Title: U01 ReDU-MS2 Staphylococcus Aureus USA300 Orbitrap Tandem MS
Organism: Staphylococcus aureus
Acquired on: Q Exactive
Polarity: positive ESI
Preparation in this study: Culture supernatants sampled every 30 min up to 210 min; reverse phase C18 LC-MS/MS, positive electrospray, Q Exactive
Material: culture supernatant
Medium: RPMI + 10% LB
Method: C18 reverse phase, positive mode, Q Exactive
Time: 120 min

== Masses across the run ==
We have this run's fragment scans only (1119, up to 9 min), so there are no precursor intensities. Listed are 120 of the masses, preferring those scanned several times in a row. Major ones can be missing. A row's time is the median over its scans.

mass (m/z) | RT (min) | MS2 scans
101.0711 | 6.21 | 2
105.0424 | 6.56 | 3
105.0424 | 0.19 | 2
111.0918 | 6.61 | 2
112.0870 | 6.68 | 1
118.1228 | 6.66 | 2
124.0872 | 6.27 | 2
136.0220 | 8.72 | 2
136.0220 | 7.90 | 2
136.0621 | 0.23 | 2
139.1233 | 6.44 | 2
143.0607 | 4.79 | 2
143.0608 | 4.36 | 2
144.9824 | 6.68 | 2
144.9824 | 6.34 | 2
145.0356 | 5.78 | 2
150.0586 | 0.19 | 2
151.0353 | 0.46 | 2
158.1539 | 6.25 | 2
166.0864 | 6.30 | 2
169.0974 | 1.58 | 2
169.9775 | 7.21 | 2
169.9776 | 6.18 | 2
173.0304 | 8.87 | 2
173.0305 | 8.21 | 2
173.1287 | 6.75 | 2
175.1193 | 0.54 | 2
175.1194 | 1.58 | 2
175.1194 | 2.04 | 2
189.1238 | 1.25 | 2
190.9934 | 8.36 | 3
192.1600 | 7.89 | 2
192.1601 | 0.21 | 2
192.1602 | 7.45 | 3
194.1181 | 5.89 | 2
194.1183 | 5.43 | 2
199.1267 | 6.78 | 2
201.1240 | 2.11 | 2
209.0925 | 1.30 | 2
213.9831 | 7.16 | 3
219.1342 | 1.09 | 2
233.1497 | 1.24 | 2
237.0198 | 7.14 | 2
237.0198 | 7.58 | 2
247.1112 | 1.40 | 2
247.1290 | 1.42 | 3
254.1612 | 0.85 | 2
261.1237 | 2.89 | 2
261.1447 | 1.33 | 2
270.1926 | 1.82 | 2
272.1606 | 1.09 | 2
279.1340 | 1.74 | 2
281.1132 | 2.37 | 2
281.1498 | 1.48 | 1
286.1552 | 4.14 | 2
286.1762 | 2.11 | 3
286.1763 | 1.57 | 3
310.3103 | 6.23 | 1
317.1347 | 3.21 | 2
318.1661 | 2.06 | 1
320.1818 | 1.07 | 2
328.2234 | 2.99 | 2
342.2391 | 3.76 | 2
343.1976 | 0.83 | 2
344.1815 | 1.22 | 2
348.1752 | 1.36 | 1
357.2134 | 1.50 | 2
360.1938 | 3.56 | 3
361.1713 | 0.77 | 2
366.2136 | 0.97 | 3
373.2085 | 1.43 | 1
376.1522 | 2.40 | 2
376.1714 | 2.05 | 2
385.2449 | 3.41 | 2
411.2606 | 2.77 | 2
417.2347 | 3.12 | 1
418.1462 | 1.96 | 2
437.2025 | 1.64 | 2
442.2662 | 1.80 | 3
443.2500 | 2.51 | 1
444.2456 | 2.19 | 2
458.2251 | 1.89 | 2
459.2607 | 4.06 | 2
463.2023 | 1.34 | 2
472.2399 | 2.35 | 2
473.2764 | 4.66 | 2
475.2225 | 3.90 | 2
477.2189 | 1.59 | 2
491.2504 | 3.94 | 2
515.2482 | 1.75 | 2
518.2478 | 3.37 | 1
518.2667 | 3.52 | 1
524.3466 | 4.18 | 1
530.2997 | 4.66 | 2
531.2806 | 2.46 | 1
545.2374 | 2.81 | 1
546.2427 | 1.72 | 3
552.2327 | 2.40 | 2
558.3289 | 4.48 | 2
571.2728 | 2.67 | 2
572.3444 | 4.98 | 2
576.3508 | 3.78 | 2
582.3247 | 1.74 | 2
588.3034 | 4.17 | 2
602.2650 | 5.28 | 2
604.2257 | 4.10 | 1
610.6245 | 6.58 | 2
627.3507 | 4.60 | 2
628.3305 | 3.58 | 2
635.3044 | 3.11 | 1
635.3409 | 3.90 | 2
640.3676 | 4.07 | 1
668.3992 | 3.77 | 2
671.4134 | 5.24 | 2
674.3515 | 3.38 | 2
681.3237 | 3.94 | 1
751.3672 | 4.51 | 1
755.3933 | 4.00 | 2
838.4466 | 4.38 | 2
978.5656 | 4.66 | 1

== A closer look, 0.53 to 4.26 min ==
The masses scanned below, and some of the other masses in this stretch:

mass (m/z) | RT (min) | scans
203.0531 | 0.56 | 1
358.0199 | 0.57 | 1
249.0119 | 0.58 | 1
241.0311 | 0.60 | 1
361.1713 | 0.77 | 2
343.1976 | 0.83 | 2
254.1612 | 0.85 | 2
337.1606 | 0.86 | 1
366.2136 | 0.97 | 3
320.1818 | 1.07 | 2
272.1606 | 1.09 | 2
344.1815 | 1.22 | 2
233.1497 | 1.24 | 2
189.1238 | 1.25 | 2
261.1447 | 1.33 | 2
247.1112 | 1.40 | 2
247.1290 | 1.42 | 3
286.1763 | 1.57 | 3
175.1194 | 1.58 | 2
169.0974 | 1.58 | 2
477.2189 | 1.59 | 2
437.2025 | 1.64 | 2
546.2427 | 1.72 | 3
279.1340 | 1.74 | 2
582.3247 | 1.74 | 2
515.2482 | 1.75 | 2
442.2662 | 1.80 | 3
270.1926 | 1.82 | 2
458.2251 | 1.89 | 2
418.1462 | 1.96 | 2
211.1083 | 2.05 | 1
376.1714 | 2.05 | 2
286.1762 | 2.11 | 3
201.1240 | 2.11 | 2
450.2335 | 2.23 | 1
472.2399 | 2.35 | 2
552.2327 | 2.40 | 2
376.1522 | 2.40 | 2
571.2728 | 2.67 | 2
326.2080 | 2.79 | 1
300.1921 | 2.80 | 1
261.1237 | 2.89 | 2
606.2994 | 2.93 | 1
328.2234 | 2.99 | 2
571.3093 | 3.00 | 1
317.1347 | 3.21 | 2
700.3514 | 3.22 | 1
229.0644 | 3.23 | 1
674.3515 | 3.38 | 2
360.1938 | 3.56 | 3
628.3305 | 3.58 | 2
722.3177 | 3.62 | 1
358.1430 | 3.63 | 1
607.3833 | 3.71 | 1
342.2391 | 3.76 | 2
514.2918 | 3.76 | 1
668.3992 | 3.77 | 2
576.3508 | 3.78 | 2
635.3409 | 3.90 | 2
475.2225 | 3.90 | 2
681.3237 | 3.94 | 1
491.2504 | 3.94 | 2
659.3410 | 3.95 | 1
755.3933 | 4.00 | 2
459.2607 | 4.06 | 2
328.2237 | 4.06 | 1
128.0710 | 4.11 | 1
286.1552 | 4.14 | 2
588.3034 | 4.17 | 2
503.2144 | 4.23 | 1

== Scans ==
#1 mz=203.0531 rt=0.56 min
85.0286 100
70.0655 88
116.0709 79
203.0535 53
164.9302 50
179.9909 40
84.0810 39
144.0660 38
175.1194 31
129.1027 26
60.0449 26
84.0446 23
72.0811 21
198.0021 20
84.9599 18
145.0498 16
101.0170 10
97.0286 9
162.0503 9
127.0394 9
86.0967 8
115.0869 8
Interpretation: By mass alone: 84.0446 C4H6NO+, 60.0449 C2H6NO+.

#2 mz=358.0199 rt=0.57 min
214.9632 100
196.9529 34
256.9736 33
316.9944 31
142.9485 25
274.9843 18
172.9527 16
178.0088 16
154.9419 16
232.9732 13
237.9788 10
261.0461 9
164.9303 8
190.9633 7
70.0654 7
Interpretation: Likely inorganic or metal-containing ion.

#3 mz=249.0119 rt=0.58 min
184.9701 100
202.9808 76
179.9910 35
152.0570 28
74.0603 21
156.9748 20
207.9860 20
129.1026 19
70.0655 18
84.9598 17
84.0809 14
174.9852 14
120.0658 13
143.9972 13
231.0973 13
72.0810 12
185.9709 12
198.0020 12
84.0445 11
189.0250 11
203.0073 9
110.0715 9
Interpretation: No confident match or formula.

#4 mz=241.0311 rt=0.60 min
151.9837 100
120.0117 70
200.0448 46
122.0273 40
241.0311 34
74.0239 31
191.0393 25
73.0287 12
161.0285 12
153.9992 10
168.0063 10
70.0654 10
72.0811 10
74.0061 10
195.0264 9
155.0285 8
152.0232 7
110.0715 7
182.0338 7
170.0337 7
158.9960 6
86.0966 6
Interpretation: Likely Cystine, NC(CSSCC(N)C(=O)O)C(=O)O or a close isomer (C6H12N2O4S2, [M+H]+).
Candidates for C6H12N2O4S2 [M+H]+, with the chance of each: Cystine, NC(CSSCC(N)C(=O)O)C(=O)O (0.33); other (0.67)
Fragment ions: 70.0654: C4H8N+; 72.0811: C4H10N+; 73.0287: C3H5O2+; 74.0061: C2H4NS+; 74.0239: C2H4NO2+; 86.0966: C5H12N+; 120.0117: C3H6NO2S+; 122.0273: C3H8NO2S+; 151.9837: C3H6NO2S2+ loss of C3H7NO2; 153.9992: C3H8NO2S2+ loss of C3H5NO2; 155.0285: C6H7N2OS+; 195.0264: C5H11N2O2S2+ loss of CH2O2; 241.0311: C6H13N2O4S2+ (precursor)

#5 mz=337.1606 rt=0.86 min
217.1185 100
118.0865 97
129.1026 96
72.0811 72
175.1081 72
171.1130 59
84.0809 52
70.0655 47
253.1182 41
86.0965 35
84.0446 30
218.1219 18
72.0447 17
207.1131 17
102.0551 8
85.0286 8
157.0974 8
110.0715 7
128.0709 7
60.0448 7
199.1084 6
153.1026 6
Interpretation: Ion C13H25N2O8+, likely [M+H]+ of C13H24N2O8; structure open. Class: Carboxylic acids and derivatives.
Fragment ions: 60.0448: C2H6NO+; 70.0655: C4H8N+; 72.0447: C3H6NO+; 72.0811: C4H10N+; 84.0446: C4H6NO+; 84.0809: C5H10N+; 85.0286: C4H5O2+; 86.0965: C5H12N+; 102.0551: C4H8NO2+; 118.0865: C5H12NO2+; 128.0709: C6H10NO2+; 129.1026: C6H13N2O+; 153.1026: C8H13N2O+; 157.0974: C7H13N2O2+; 171.1130: C8H15N2O2+; 175.1081: C7H15N2O3+; 199.1084: C9H15N2O3+; 207.1131: C11H15N2O2+; 217.1185: C9H17N2O4+; 253.1182: C12H17N2O4+

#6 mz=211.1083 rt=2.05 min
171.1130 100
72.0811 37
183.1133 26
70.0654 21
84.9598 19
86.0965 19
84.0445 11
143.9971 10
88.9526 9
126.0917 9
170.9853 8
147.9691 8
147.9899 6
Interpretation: Best ion formula, uncertain: C10H15N2O3+.
Fragment ions: 70.0654: C4H8N+; 72.0811: C4H10N+; 84.0445: C4H6NO+; 86.0965: C5H12N+; 126.0917: C7H12NO+ loss of C3H3NO2; 183.1133: C9H15N2O2+ loss of CO

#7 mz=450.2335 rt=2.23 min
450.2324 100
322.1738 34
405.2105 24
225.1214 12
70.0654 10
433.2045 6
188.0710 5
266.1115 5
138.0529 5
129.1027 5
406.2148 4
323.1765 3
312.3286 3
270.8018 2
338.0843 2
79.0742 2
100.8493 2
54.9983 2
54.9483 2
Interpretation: Ion C19H33N5NaO6+, likely [M+Na]+ of C19H33N5O6; structure open.
Fragment ions: 70.0654: C4H8N+; 129.1027: C6H13N2O+; 138.0529: C5H9NNaO2+; 188.0710: C11H10NO2+; 225.1214: C9H18N2NaO3+; 266.1115: C10H17N3NaO4+; 405.2105: C18H30N4NaO5+ loss of CH3NO; 450.2324: C19H33N5NaO6+ (precursor)

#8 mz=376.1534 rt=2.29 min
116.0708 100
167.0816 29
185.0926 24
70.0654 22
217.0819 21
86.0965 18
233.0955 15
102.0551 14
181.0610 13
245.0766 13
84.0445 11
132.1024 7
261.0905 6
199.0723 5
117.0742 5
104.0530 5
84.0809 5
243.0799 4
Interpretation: [M+H]+ of C15H25N3O6S; a weak lead is Glu-Met-Pro, CSCCC(NC(=O)C(N)CCC(=O)O)C(=O)N1CCCC1C(=O)O or something close to it. Class: Carboxylic acids and derivatives.
Fragment ions: 70.0654: C4H8N+; 84.0445: C4H6NO+; 84.0809: C5H10N+; 86.0965: C5H12N+; 102.0551: C4H8NO2+; 104.0530: C4H10NS+; 116.0708: C5H10NO2+; 132.1024: C6H14NO2+; 167.0816: C8H11N2O2+; 181.0610: C8H9N2O3+; 185.0926: C8H13N2O3+; 199.0723: C8H11N2O4+; 217.0819: C8H13N2O5+; 233.0955: C9H17N2O3S+; 243.0799: C10H15N2O3S+; 245.0766: C9H13N2O6+; 261.0905: C10H17N2O4S+

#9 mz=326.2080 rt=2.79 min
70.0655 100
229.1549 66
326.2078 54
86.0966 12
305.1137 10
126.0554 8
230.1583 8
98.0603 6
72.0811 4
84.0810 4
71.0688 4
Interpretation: [M+H]+ of C16H27N3O4; a weak lead is Pro-Pro-Ile, CCC(C)C(NC(=O)C1CCCN1C(=O)C1CCCN1)C(=O)O or something close to it. Class: Polypeptides.
Candidates for C16H27N3O4 [M+H]+, with the chance of each: Pro-Pro-Ile, CCC(C)C(NC(=O)C1CCCN1C(=O)C1CCCN1)C(=O)O (0.10); Pro-Pro-Leu, CC(C)CC(NC(=O)C1CCCN1C(=O)C1CCCN1)C(=O)O (0.08); other (0.82)
Fragment ions: 70.0655: C4H8N+; 72.0811: C4H10N+; 84.0810: C5H10N+; 86.0966: C5H12N+; 98.0603: C5H8NO+; 126.0554: C6H8NO2+; 229.1549: C11H21N2O3+ loss of C5H7NO; 326.2078: C16H28N3O4+ (precursor)

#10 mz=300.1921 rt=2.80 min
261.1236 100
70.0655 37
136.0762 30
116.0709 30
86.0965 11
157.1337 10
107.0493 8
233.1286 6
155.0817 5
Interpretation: Ion C14H26N3O4+, likely [M+H]+ of C14H25N3O4; structure open. Class: Carboxylic acids and derivatives.
Fragment ions: 70.0655: C4H8N+; 86.0965: C5H12N+; 107.0493: C7H7O+; 116.0709: C5H10NO2+; 136.0762: C8H10NO+; 155.0817: C7H11N2O2+; 157.1337: C8H17N2O+; 233.1286: C13H17N2O2+

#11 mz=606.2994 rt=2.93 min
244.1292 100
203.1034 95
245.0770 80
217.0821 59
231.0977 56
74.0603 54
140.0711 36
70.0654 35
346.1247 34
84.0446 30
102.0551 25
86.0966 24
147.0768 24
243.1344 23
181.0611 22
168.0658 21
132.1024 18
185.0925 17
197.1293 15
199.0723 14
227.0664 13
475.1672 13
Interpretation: By mass alone: 168.0658 C8H10NO3+, 147.0768 C5H11N2O3+, 140.0711 C7H10NO2+, 132.1024 C6H14NO2+, 102.0551 C4H8NO2+, 86.0966 C5H12N+, 84.0446 C4H6NO+, 74.0603 C3H8NO+, 70.0654 C4H8N+.

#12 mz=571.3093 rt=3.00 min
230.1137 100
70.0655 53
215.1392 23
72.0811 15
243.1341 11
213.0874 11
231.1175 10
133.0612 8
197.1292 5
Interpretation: By mass alone: 72.0811 C4H10N+, 70.0655 C4H8N+.

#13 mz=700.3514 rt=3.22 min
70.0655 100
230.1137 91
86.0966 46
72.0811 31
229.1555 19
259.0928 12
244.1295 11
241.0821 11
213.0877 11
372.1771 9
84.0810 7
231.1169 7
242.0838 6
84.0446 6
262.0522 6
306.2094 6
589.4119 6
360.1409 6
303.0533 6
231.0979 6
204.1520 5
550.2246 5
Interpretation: [M+H]+ of C30H49N7O12; a weak lead is CCC(C)C(NC(=O)C(CCC(=O)O)NC(=O)C(N)CCC(=O)O)C(=O)NC(C(=O)N1CCCC1C(=O)NC(CC(N)=O)C(=O)O)C(C)C or something close to it. Class: Carboxylic acids and derivatives.
Candidates for C30H49N7O12 [M+H]+, with the chance of each: CCC(C)C(NC(=O)C(CCC(=O)O)NC(=O)C(N)CCC(=O)O)C(=O)NC(C(=O)N1CCCC1C(=O)NC(CC(N)=O)C(=O)O)C(C)C (0.31); other (0.69)
Fragment ions: 70.0655: C4H8N+; 72.0811: C4H10N+; 84.0446: C4H6NO+; 84.0810: C5H10N+; 86.0966: C5H12N+; 229.1555: C11H21N2O3+; 230.1137: C9H16N3O4+; 231.0979: C9H15N2O5+; 241.0821: C10H13N2O5+; 244.1295: C10H18N3O4+; 259.0928: C10H15N2O6+; 262.0522: C4H12N3O10+

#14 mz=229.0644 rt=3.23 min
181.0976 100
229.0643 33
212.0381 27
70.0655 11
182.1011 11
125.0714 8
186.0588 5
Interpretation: Best ion formula, uncertain: C9H13N2O3S+. The call may need more than this one scan.
Fragment ions: 70.0655: C4H8N+; 125.0714: C6H9N2O+; 181.0976: C9H13N2O2+ loss of OS; 186.0588: C8H12NO2S+ loss of HNCO; 212.0381: C9H10NO3S+ loss of NH3; 229.0643: C9H13N2O3S+ (precursor)

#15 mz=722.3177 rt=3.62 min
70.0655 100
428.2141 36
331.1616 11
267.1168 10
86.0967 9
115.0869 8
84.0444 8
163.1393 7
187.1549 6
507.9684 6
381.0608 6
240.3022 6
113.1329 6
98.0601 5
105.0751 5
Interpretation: Ion C32H48N7O10S+, likely [M+H]+ of C32H47N7O10S; structure open. Class: Polypeptides. A better scan would help confirm this.
Candidates for C32H47N7O10S [M+H]+, with the chance of each: CS(=O)CCC(N)C(=O)NC(Cc1ccccc1)C(=O)N1CCCC1C(=O)N1CCCC1C(=O)NC(CCC(N)=O)C(=O)NC(CO)C(=O)O (in silico) (0.12); other (0.88)
Fragment ions: 70.0655: C4H8N+; 84.0444: C4H6NO+; 86.0967: C5H12N+; 98.0601: C5H8NO+; 113.1329: C8H17+; 115.0869: C5H11N2O+; 187.1549: C8H19N4O+

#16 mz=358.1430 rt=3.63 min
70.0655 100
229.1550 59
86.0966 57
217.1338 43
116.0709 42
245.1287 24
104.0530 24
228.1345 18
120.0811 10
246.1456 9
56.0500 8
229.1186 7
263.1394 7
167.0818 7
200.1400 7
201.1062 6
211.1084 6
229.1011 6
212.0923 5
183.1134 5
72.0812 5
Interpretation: Ion C15H24N3O5S+, likely [M+H]+ of C15H23N3O5S; structure open. Class: Carboxylic acids and derivatives.
Fragment ions: 56.0500: C3H6N+; 70.0655: C4H8N+; 72.0812: C4H10N+; 86.0966: C5H12N+; 104.0530: C4H10NS+; 116.0709: C5H10NO2+; 120.0811: C8H10N+; 167.0818: C8H11N2O2+; 183.1134: C9H15N2O2+; 200.1400: C9H18N3O2+; 201.1062: C9H17N2OS+; 211.1084: C10H15N2O3+; 212.0923: C10H14NO4+; 217.1338: C13H17N2O+; 228.1345: C10H18N3O3+; 229.1011: C10H17N2O2S+; 229.1186: C10H17N2O4+; 229.1550: C11H21N2O3+; 245.1287: C14H17N2O2+; 246.1456: C10H20N3O4+; 263.1394: C14H19N2O3+ loss of CH5NO2S

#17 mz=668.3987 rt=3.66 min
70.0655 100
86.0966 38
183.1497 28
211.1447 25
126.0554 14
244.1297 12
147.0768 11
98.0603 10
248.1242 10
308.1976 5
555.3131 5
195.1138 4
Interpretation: [M+H]+ of C31H53N7O9; a weak lead is CCC(C)C(N)C(=O)N1CCCC1C(=O)N1CCCC1C(=O)NC(CC(C)C)C(=O)NC(C(=O)NC(CCC(N)=O)C(=O)O)C(C)O or something close to it. Class: Polypeptides.
Candidates for C31H53N7O9 [M+H]+, with the chance of each: CCC(C)C(N)C(=O)N1CCCC1C(=O)N1CCCC1C(=O)NC(CC(C)C)C(=O)NC(C(=O)NC(CCC(N)=O)C(=O)O)C(C)O (0.19); other (0.81)
Fragment ions: 70.0655: C4H8N+; 86.0966: C5H12N+; 98.0603: C5H8NO+; 126.0554: C6H8NO2+; 147.0768: C5H11N2O3+; 183.1497: C10H19N2O+; 195.1138: C10H15N2O2+; 211.1447: C11H19N2O2+; 244.1297: C10H18N3O4+; 248.1242: C9H18N3O5+; 308.1976: C16H26N3O3+; 555.3131: C25H43N6O8+

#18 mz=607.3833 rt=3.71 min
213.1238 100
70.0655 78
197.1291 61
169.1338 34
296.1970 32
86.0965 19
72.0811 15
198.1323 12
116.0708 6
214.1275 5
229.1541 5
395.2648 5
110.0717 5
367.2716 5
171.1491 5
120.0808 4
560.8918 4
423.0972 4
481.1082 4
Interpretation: [M+H]+ of C30H50N6O7; a weak lead is CC(C)C(NC(=O)C1CCCN1)C(=O)NC(C(=O)NC(C(=O)N1CCCC1C(=O)N1CCCC1C(=O)O)C(C)C)C(C)C or something close to it. Class: Polypeptides.
Fragment ions: 70.0655: C4H8N+; 72.0811: C4H10N+; 86.0965: C5H12N+; 110.0717: C5H8N3+; 116.0708: C5H10NO2+; 120.0808: C8H10N+; 169.1338: C9H17N2O+; 171.1491: C9H19N2O+; 197.1291: C10H17N2O2+; 213.1238: C10H17N2O3+; 296.1970: C15H26N3O3+; 367.2716: C19H35N4O3+; 395.2648: C20H35N4O4+

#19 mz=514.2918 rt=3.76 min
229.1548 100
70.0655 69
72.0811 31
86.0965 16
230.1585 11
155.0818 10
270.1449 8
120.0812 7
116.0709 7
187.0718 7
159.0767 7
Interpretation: By mass alone: 159.0767 C6H11N2O3+, 155.0818 C7H11N2O2+, 120.0812 C8H10N+, 116.0709 C5H10NO2+, 86.0965 C5H12N+, 72.0811 C4H10N+, 70.0655 C4H8N+. Tentative formulas, best first: C28H40N3O6+ 0.40.

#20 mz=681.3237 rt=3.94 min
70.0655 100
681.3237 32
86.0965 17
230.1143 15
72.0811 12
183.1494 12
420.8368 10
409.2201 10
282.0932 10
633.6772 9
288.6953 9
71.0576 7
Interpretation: [M+Na]+ of C32H46N6O9; a weak lead is CC(NC(=O)C(N)C(C)C)C(=O)N1CCCC1C(=O)NC(Cc1ccccc1)C(=O)N1CCCC1C(=O)NC(CCC(=O)O)C(=O)O or something close to it. Class: Carboxylic acids and derivatives. This ion alone may not settle the call.
Fragment ions: 70.0655: C4H8N+; 72.0811: C4H10N+; 86.0965: C5H12N+; 183.1494: C10H19N2O+; 230.1143: C9H16N3O4+; 282.0932: C8H16N3O8+; 681.3237: C32H46N6NaO9+ (precursor)

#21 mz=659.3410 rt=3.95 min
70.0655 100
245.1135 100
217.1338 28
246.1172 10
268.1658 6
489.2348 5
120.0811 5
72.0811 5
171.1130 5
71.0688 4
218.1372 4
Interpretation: Elutes with scan 20, and the two masses fit one molecule, C32H46N6O9, as [M+Na]+ there and [M+H]+ here. Likely CC(NC(=O)C(N)C(C)C)C(=O)N1CCCC1C(=O)NC(Cc1ccccc1)C(=O)N1CCCC1C(=O)NC(CCC(=O)O)C(=O)O or a close isomer (C32H46N6O9, [M+H]+). Class: Carboxylic acids and derivatives.
Fragment ions: 70.0655: C4H8N+; 72.0811: C4H10N+; 120.0811: C8H10N+; 171.1130: C8H15N2O2+; 217.1338: C13H17N2O+; 245.1135: C10H17N2O5+; 268.1658: C13H22N3O3+; 489.2348: C24H33N4O7+

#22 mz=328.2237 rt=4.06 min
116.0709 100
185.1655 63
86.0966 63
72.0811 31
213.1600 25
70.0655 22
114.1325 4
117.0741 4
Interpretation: Ion C16H30N3O4+, likely [M+H]+ of C16H29N3O4; structure open. Class: Carboxylic acids and derivatives.
Candidates for C16H29N3O4 [M+H]+, with the chance of each: Ile-Val-Pro, CCC(C)C(N)C(=O)NC(C(=O)N1CCCC1C(=O)O)C(C)C (0.10); Val-Ile-Pro, CCC(C)C(NC(=O)C(N)C(C)C)C(=O)N1CCCC1C(=O)O (0.08); Leu-Val-Pro, CC(C)CC(N)C(=O)NC(C(=O)N1CCCC1C(=O)O)C(C)C (0.06); Val-Leu-Pro, CC(C)CC(NC(=O)C(N)C(C)C)C(=O)N1CCCC1C(=O)O (0.04); other (0.72)
Fragment ions: 70.0655: C4H8N+; 72.0811: C4H10N+; 86.0966: C5H12N+; 116.0709: C5H10NO2+; 185.1655: C10H21N2O+; 213.1600: C11H21N2O2+

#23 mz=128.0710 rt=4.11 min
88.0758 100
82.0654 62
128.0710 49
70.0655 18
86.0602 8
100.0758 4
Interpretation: Ion C6H10NO2+, likely [M+H]+ of C6H9NO2; structure open. Class: Carboxylic acids and derivatives.
Candidates for C6H9NO2 [M+H]+, with the chance of each: 2,3,4,5-tetrahydropyridine-2-carboxylic acid, O=C(O)C1CCCC=N1 (0.11); 4-methyl-2,3-dihydro-1H-pyrrole-2-carboxylic acid, CC1=CNC(C(=O)O)C1 (0.06); other (0.83)
Fragment ions: 70.0655: C4H8N+ loss of C2H2O2; 82.0654: C5H8N+ loss of CH2O2; 86.0602: C4H8NO+ loss of C2H2O; 100.0758: C5H10NO+ loss of CO; 128.0710: C6H10NO2+ (precursor)

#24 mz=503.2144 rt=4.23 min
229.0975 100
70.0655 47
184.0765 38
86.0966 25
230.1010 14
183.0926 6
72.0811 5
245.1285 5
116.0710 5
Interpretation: By mass alone: 86.0966 C5H12N+, 72.0811 C4H10N+, 70.0655 C4H8N+. Tentative formulas, best first: C24H31N4O8+ 0.16.

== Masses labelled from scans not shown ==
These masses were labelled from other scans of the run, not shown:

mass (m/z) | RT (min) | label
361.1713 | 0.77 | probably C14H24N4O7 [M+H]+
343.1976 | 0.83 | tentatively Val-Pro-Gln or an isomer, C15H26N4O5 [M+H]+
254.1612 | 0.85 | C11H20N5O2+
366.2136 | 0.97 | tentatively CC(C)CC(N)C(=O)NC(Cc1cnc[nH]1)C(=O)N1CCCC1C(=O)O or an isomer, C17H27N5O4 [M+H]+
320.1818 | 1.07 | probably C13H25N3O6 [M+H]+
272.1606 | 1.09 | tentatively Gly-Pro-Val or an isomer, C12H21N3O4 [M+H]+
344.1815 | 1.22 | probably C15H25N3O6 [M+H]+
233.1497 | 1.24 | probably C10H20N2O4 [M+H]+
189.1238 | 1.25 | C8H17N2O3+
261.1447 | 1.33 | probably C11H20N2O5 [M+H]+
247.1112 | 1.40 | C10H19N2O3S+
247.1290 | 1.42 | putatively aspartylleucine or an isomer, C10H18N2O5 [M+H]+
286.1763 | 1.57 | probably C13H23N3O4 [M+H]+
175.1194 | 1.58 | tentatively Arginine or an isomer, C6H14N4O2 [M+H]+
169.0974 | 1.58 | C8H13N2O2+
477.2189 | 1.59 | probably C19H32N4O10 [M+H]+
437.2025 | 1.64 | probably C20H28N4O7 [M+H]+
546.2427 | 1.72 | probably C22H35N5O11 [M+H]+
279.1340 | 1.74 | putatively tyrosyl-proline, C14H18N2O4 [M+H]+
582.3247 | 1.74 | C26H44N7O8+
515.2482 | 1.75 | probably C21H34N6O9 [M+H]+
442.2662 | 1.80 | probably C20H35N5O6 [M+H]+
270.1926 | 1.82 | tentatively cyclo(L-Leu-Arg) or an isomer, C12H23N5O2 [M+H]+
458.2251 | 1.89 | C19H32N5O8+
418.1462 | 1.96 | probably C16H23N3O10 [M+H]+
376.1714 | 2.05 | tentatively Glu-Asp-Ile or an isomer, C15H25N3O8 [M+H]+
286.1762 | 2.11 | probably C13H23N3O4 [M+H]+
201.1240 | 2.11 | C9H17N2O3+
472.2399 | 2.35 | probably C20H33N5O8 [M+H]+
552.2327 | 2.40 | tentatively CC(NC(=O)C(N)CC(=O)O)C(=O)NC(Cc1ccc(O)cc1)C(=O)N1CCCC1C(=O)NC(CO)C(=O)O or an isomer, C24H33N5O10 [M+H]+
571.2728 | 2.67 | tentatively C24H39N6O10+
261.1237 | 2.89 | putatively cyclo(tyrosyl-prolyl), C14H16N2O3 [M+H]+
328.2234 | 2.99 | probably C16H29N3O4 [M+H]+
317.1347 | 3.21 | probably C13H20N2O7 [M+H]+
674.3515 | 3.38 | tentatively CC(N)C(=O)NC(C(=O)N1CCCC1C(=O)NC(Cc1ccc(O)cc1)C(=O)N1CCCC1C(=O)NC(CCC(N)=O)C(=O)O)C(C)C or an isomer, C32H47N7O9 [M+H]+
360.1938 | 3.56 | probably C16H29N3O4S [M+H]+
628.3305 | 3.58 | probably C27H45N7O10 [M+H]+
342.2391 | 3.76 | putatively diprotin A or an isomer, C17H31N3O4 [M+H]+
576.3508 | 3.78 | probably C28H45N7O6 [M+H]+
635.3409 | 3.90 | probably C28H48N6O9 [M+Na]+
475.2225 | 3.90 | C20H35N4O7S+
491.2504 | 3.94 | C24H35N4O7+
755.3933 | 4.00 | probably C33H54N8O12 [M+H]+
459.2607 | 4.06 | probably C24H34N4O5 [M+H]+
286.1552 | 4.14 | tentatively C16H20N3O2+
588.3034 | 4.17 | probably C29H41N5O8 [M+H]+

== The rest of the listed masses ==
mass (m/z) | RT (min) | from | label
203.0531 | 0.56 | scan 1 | no label
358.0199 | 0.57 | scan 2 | probably an inorganic or metal-containing ion
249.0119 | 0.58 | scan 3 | no label
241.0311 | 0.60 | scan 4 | likely Cystine or an isomer, C6H12N2O4S2 [M+H]+
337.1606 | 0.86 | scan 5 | probably C13H24N2O8 [M+H]+
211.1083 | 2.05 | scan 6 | tentatively C10H15N2O3+
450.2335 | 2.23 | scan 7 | probably C19H33N5O6 [M+Na]+
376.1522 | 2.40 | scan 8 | tentatively Glu-Met-Pro or an isomer, C15H25N3O6S [M+H]+
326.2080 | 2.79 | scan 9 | tentatively Pro-Pro-Ile or an isomer, C16H27N3O4 [M+H]+
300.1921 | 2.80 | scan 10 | probably C14H25N3O4 [M+H]+
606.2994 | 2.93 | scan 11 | no label
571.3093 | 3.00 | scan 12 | no label
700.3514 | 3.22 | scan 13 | tentatively CCC(C)C(NC(=O)C(CCC(=O)O)NC(=O)C(N)CCC(=O)O)C(=O)NC(C(=O)N1CCCC1C(=O)NC(CC(N)=O)C(=O)O)C(C)C or an isomer, C30H49N7O12 [M+H]+
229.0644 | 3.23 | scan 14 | tentatively C9H13N2O3S+
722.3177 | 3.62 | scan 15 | probably C32H47N7O10S [M+H]+
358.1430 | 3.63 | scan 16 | probably C15H23N3O5S [M+H]+
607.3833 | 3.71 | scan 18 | tentatively CC(C)C(NC(=O)C1CCCN1)C(=O)NC(C(=O)NC(C(=O)N1CCCC1C(=O)N1CCCC1C(=O)O)C(C)C)C(C)C or an isomer, C30H50N6O7 [M+H]+
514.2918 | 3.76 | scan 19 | no label
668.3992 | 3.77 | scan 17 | tentatively CCC(C)C(N)C(=O)N1CCCC1C(=O)N1CCCC1C(=O)NC(CC(C)C)C(=O)NC(C(=O)NC(CCC(N)=O)C(=O)O)C(C)O or an isomer, C31H53N7O9 [M+H]+
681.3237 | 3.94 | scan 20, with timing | probably [M+Na]+ of the molecule that gives 659.3410 (C32H46N6O9)
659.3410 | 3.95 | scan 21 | likely CC(NC(=O)C(N)C(C)C)C(=O)N1CCCC1C(=O)NC(Cc1ccccc1)C(=O)N1CCCC1C(=O)NC(CCC(=O)O)C(=O)O or an isomer, C32H46N6O9 [M+H]+
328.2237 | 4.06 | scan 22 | probably C16H29N3O4 [M+H]+
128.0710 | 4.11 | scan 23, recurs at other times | probably C6H9NO2 [M+H]+ (perhaps background, or a peak's tail)
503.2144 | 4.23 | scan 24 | no label

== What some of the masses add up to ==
- At 3.95 min, 2 masses probably come from one molecule, likely CC(NC(=O)C(N)C(C)C)C(=O)N1CCCC1C(=O)NC(Cc1ccccc1)C(=O)N1CCCC1C(=O)NC(CCC(=O)O)C(=O)O or an isomer (C32H46N6O9): 659.3410 [M+H]+ and 681.3237 [M+Na]+.